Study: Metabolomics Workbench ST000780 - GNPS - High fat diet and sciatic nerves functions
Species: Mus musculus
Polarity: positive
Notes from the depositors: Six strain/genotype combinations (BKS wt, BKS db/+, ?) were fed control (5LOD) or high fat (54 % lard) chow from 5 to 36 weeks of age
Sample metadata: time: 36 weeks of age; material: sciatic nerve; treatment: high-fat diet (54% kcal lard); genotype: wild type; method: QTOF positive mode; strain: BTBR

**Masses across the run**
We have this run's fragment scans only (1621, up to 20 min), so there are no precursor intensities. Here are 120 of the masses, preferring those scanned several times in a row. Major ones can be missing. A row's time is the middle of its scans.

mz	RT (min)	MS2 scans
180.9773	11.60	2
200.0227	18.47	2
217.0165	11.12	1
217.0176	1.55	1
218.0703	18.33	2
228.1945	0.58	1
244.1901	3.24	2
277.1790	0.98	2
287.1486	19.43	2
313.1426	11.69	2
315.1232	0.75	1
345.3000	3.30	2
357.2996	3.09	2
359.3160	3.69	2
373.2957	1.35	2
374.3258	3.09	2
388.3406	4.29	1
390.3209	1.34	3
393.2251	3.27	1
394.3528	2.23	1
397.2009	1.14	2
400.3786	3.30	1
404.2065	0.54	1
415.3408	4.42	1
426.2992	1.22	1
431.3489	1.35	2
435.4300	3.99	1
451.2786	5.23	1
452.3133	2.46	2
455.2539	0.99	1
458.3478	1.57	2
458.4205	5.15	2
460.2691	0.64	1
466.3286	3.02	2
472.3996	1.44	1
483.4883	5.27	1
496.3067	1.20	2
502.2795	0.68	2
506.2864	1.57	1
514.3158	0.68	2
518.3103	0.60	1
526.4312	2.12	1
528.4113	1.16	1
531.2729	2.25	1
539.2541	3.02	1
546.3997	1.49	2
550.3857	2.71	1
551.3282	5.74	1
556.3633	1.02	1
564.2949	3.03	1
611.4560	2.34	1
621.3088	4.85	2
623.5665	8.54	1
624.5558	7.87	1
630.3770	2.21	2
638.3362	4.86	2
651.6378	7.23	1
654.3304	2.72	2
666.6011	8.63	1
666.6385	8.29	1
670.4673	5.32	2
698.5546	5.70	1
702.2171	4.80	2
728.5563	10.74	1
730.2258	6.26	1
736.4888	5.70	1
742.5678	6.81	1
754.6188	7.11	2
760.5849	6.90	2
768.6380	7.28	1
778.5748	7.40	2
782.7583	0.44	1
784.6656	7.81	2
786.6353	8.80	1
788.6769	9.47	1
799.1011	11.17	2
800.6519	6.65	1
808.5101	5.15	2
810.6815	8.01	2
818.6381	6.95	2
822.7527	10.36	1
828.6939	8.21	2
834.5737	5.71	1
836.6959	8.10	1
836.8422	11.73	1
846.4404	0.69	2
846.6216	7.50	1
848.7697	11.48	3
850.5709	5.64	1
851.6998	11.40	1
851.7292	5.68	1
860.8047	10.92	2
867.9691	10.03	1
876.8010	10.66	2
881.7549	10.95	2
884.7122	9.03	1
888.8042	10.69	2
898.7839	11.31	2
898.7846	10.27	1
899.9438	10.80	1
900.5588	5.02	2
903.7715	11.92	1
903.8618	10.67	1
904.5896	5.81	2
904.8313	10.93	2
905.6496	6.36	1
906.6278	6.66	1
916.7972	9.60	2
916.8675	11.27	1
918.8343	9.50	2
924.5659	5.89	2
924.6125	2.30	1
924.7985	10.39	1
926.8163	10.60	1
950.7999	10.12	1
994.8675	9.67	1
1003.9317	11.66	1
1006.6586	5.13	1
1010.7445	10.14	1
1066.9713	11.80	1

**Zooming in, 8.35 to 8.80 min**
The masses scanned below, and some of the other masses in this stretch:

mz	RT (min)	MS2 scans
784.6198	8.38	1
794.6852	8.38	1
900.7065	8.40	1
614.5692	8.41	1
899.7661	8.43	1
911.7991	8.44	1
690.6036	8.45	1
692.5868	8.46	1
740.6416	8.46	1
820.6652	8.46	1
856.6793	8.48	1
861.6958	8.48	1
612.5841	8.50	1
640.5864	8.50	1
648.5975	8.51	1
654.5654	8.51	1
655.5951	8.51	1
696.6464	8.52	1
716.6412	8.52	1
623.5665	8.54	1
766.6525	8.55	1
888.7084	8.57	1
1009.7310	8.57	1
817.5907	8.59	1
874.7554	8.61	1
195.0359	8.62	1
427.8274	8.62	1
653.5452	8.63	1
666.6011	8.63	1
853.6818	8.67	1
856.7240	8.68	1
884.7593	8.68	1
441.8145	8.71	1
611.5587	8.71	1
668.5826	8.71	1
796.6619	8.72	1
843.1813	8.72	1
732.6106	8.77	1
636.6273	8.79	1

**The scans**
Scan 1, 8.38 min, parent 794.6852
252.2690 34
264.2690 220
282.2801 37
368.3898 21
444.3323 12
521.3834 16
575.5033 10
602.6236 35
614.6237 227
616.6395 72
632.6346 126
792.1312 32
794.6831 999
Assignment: Ion C48H92NO7+, likely [M+H-H2O]+ of C48H93NO8; structure open. Estimated probability 0.99. Class: Sphingolipids.
Fragment ions:
252.2690: C17H34N+
264.2690: C18H34N+
282.2801: C18H36NO+
368.3898: C24H50NO+
444.3323: C24H46NO6+
575.5033: C37H67O4+
602.6236: C41H80NO+
614.6237: C42H80NO+
616.6395: C42H82NO+
632.6346: C42H82NO2+
794.6831: C48H92NO7+ (precursor)

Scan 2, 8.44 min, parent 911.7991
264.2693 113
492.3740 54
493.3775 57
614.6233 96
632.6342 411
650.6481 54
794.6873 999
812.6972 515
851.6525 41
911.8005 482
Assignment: A weak lead: HexCer 48:2;O2, C54H103NO8, [M+NH4]+. Estimated probability 0.57.
Fragment ions:
264.2693: C18H34N+
614.6233: C42H80NO+
632.6342: C42H82NO2+
650.6481: C42H84NO3+
794.6873: C48H92NO7+
812.6972: C48H94NO8+ (loss of C6H13N)
911.8005: C54H107N2O8+ (precursor)

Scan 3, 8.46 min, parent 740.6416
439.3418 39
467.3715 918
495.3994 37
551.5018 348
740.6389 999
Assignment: Best ion formula, uncertain: C44H86NO7+.
Fragment ions:
439.3418: C26H47O5+
467.3715: C28H51O5+
551.5018: C35H67O4+
740.6389: C44H86NO7+ (precursor)

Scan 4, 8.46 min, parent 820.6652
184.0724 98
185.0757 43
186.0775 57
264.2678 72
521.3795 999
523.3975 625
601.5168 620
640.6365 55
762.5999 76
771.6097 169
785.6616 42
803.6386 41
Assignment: Ion C49H90NO8+, likely [M+NH4]+ of C49H86O8; structure open. Estimated probability 0.82.
Fragment ions:
186.0775: C8H12NO4+
264.2678: C18H34N+
523.3975: C31H55O6+
601.5168: C39H69O4+
771.6097: C48H83O7+
803.6386: C49H87O8+ (loss of NH3)

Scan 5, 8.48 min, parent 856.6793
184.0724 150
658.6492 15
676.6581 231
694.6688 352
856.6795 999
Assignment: Ion C49H95NO8P+, likely [M+H]+ of C49H94NO8P; structure open. Estimated probability 0.73.
Fragment ions:
184.0724: C5H15NO4P+
658.6492: C44H84NO2+
856.6795: C49H95NO8P+ (precursor)

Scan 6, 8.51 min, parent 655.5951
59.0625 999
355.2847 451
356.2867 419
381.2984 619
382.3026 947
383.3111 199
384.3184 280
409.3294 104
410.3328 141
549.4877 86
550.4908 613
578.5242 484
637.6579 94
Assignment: Best ion formula, uncertain: C42H80NaO3+. This ion alone may not settle the call. Some main peaks are unassigned, so the spectrum may be mixed.

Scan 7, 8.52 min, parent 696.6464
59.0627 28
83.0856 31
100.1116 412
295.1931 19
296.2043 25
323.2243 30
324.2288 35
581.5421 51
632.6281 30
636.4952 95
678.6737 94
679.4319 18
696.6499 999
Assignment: Best ion formula, uncertain: C43H86NO5+. A better scan would help confirm this. Estimated probability 0.84.
Candidates for C43H85NO5 [M+H]+, with the chance of each:
CC(C)CCC(COC(=O)CCCCCCCC(CCCCCCCC(=O)OCC(CCC(C)C)C(C)C)OCCCCN(C)C)C(C)C 11%
other 89%
Fragment ions:
83.0856: C6H11+
100.1116: C6H14N+
696.6499: C43H86NO5+ (precursor)

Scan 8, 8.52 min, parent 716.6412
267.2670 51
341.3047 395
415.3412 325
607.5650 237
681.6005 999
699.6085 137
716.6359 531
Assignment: Ion C42H86NO7+, likely [M+NH4]+ of C42H82O7; structure open. Estimated probability 0.99.
Candidates for C42H82O7 [M+NH4]+, with the chance of each:
CCCCCCCCCCCCCCCCCC(=O)OCC(O)COCC(O)COC(=O)CCCCCCCCCCCCCCCCC 12%
CCCCCCCCCCCCCCCCCC(=O)OCC(COCC(O)CO)OC(=O)CCCCCCCCCCCCCCCCC 7%
CCCCCCCCCCCCCCCCCC(=O)OC(CO)COCC(CO)OC(=O)CCCCCCCCCCCCCCCCC 6%
CCCCCCCCCCCCCCCCCC(=O)OCC(O)COCC(CO)OC(=O)CCCCCCCCCCCCCCCCC 4%
CCCCCCCCCCCCCCCCCC(=O)OCC(COC(=O)CCCCCCCCCCCCCCCCC)OCC(O)CO (in silico) 3%
other 68%
Fragment ions:
267.2670: C18H35O+
341.3047: C21H41O3+
415.3412: C24H47O5+
607.5650: C39H75O4+
681.6005: C42H81O6+ (loss of H2O + NH3)
716.6359: C42H86NO7+ (precursor)

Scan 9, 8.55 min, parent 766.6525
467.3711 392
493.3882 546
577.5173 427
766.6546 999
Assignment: Best ion formula, uncertain: C46H88NO7+.
Fragment ions:
467.3711: C28H51O5+
493.3882: C30H53O5+
577.5173: C37H69O4+
766.6546: C46H88NO7+ (precursor)

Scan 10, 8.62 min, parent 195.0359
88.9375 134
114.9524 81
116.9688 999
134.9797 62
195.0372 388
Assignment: Reads as inorganic or metal-containing ion. Estimated probability 0.80.

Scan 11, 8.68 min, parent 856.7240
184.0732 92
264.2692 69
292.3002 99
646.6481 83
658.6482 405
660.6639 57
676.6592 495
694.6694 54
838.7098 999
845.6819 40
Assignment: A weak lead: HexCer 44:1;O3, C50H97NO9, [M+H]+. Estimated probability 0.50.
Fragment ions:
264.2692: C18H34N+
292.3002: C20H38N+
646.6481: C43H84NO2+
658.6482: C44H84NO2+
660.6639: C44H86NO2+
676.6592: C44H86NO3+
694.6694: C44H88NO4+
838.7098: C50H96NO8+ (loss of H2O)

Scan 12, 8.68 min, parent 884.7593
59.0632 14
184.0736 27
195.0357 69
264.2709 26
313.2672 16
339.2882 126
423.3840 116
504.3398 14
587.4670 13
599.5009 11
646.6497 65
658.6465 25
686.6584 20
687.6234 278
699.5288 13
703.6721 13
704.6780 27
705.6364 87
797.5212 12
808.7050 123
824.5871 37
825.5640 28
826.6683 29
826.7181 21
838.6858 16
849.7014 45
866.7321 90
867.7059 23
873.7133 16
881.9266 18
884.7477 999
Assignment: Best ion formula, uncertain: C51H103N3O6P+. This ion alone may not settle the call.

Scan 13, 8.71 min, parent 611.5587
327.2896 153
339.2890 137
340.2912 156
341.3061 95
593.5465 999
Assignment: Best ion formula, uncertain: C38H75O5+. A better scan would help confirm this.

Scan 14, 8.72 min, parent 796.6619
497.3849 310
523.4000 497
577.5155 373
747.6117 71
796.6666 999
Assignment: Ion C47H90NO8+, likely [M+NH4]+ of C47H86O8; structure open. Estimated probability 0.97.
Candidates for C47H86O8 [M+NH4]+, with the chance of each:
CCCCCCCCC=CCCCCCCCC(=O)OCC(COC(=O)CCCCCCCCCCCCCCC)OC(=O)CCCCCCCC(=O)OC (in silico) 10%
CCCCCCCCC=CCCCCCCCC(=O)OC(COC(=O)CCCCCCCCCCCCCCC)COC(=O)CCCCCCCC(=O)OC (in silico) 8%
other 82%
Fragment ions:
497.3849: C29H53O6+
523.4000: C31H55O6+
747.6117: C46H83O7+
796.6666: C47H90NO8+ (precursor)

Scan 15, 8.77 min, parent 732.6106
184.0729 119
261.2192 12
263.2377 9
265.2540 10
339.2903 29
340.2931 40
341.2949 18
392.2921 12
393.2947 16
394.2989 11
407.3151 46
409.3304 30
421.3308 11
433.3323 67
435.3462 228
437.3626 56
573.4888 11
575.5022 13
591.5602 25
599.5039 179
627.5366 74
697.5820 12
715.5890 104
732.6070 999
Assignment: triacylglycerol; TG 42:4; C45H78O6; [M+NH4]+. Only the total of carbons and double bonds is known.
Fragment ions:
263.2377: C18H31O+
265.2540: C18H33O+
339.2903: C21H39O3+
407.3151: C25H43O4+
409.3304: C25H45O4+
421.3308: C26H45O4+
433.3323: C27H45O4+
435.3462: C27H47O4+
437.3626: C27H49O4+
573.4888: C37H65O4+
575.5022: C37H67O4+
599.5039: C39H67O4+
627.5366: C41H71O4+
697.5820: C45H77O5+ (loss of H2O + NH3)
715.5890: C45H79O6+ (loss of NH3)
732.6070: C45H82NO6+ (precursor)

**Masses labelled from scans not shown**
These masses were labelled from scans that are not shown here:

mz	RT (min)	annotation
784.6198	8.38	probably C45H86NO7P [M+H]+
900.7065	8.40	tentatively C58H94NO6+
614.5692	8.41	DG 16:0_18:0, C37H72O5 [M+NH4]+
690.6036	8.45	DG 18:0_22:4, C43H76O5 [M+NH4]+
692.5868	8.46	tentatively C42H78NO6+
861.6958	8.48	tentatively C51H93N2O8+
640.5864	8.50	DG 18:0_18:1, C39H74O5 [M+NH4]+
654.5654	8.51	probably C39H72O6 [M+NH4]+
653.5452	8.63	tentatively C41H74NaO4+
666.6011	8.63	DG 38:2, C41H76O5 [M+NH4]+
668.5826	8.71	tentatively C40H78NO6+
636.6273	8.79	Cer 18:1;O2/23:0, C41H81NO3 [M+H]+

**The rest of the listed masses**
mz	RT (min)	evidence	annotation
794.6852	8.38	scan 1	probably C48H93NO8 [M+H-H2O]+
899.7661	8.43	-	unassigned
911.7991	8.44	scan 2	tentatively HexCer 48:2;O2, C54H103NO8 [M+NH4]+
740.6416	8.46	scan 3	tentatively C44H86NO7+
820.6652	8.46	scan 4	probably C49H86O8 [M+NH4]+
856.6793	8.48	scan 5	probably C49H94NO8P [M+H]+
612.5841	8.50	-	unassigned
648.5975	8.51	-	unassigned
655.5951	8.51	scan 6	tentatively C42H80NaO3+ (the spectrum may be mixed)
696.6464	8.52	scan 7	tentatively C43H86NO5+
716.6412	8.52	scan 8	probably C42H82O7 [M+NH4]+
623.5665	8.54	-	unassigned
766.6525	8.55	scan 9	tentatively C46H88NO7+
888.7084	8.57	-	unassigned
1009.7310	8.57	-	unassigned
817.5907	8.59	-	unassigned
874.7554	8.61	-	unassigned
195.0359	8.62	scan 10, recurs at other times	probably an inorganic or metal-containing ion (perhaps background, or a peak's tail)
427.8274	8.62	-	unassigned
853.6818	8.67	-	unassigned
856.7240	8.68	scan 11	tentatively HexCer 44:1;O3, C50H97NO9 [M+H]+
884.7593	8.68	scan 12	tentatively C51H103N3O6P+
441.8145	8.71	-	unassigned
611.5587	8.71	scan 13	tentatively C38H75O5+
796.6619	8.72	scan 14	probably C47H86O8 [M+NH4]+
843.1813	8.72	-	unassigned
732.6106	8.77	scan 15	TG 42:4, C45H78O6 [M+NH4]+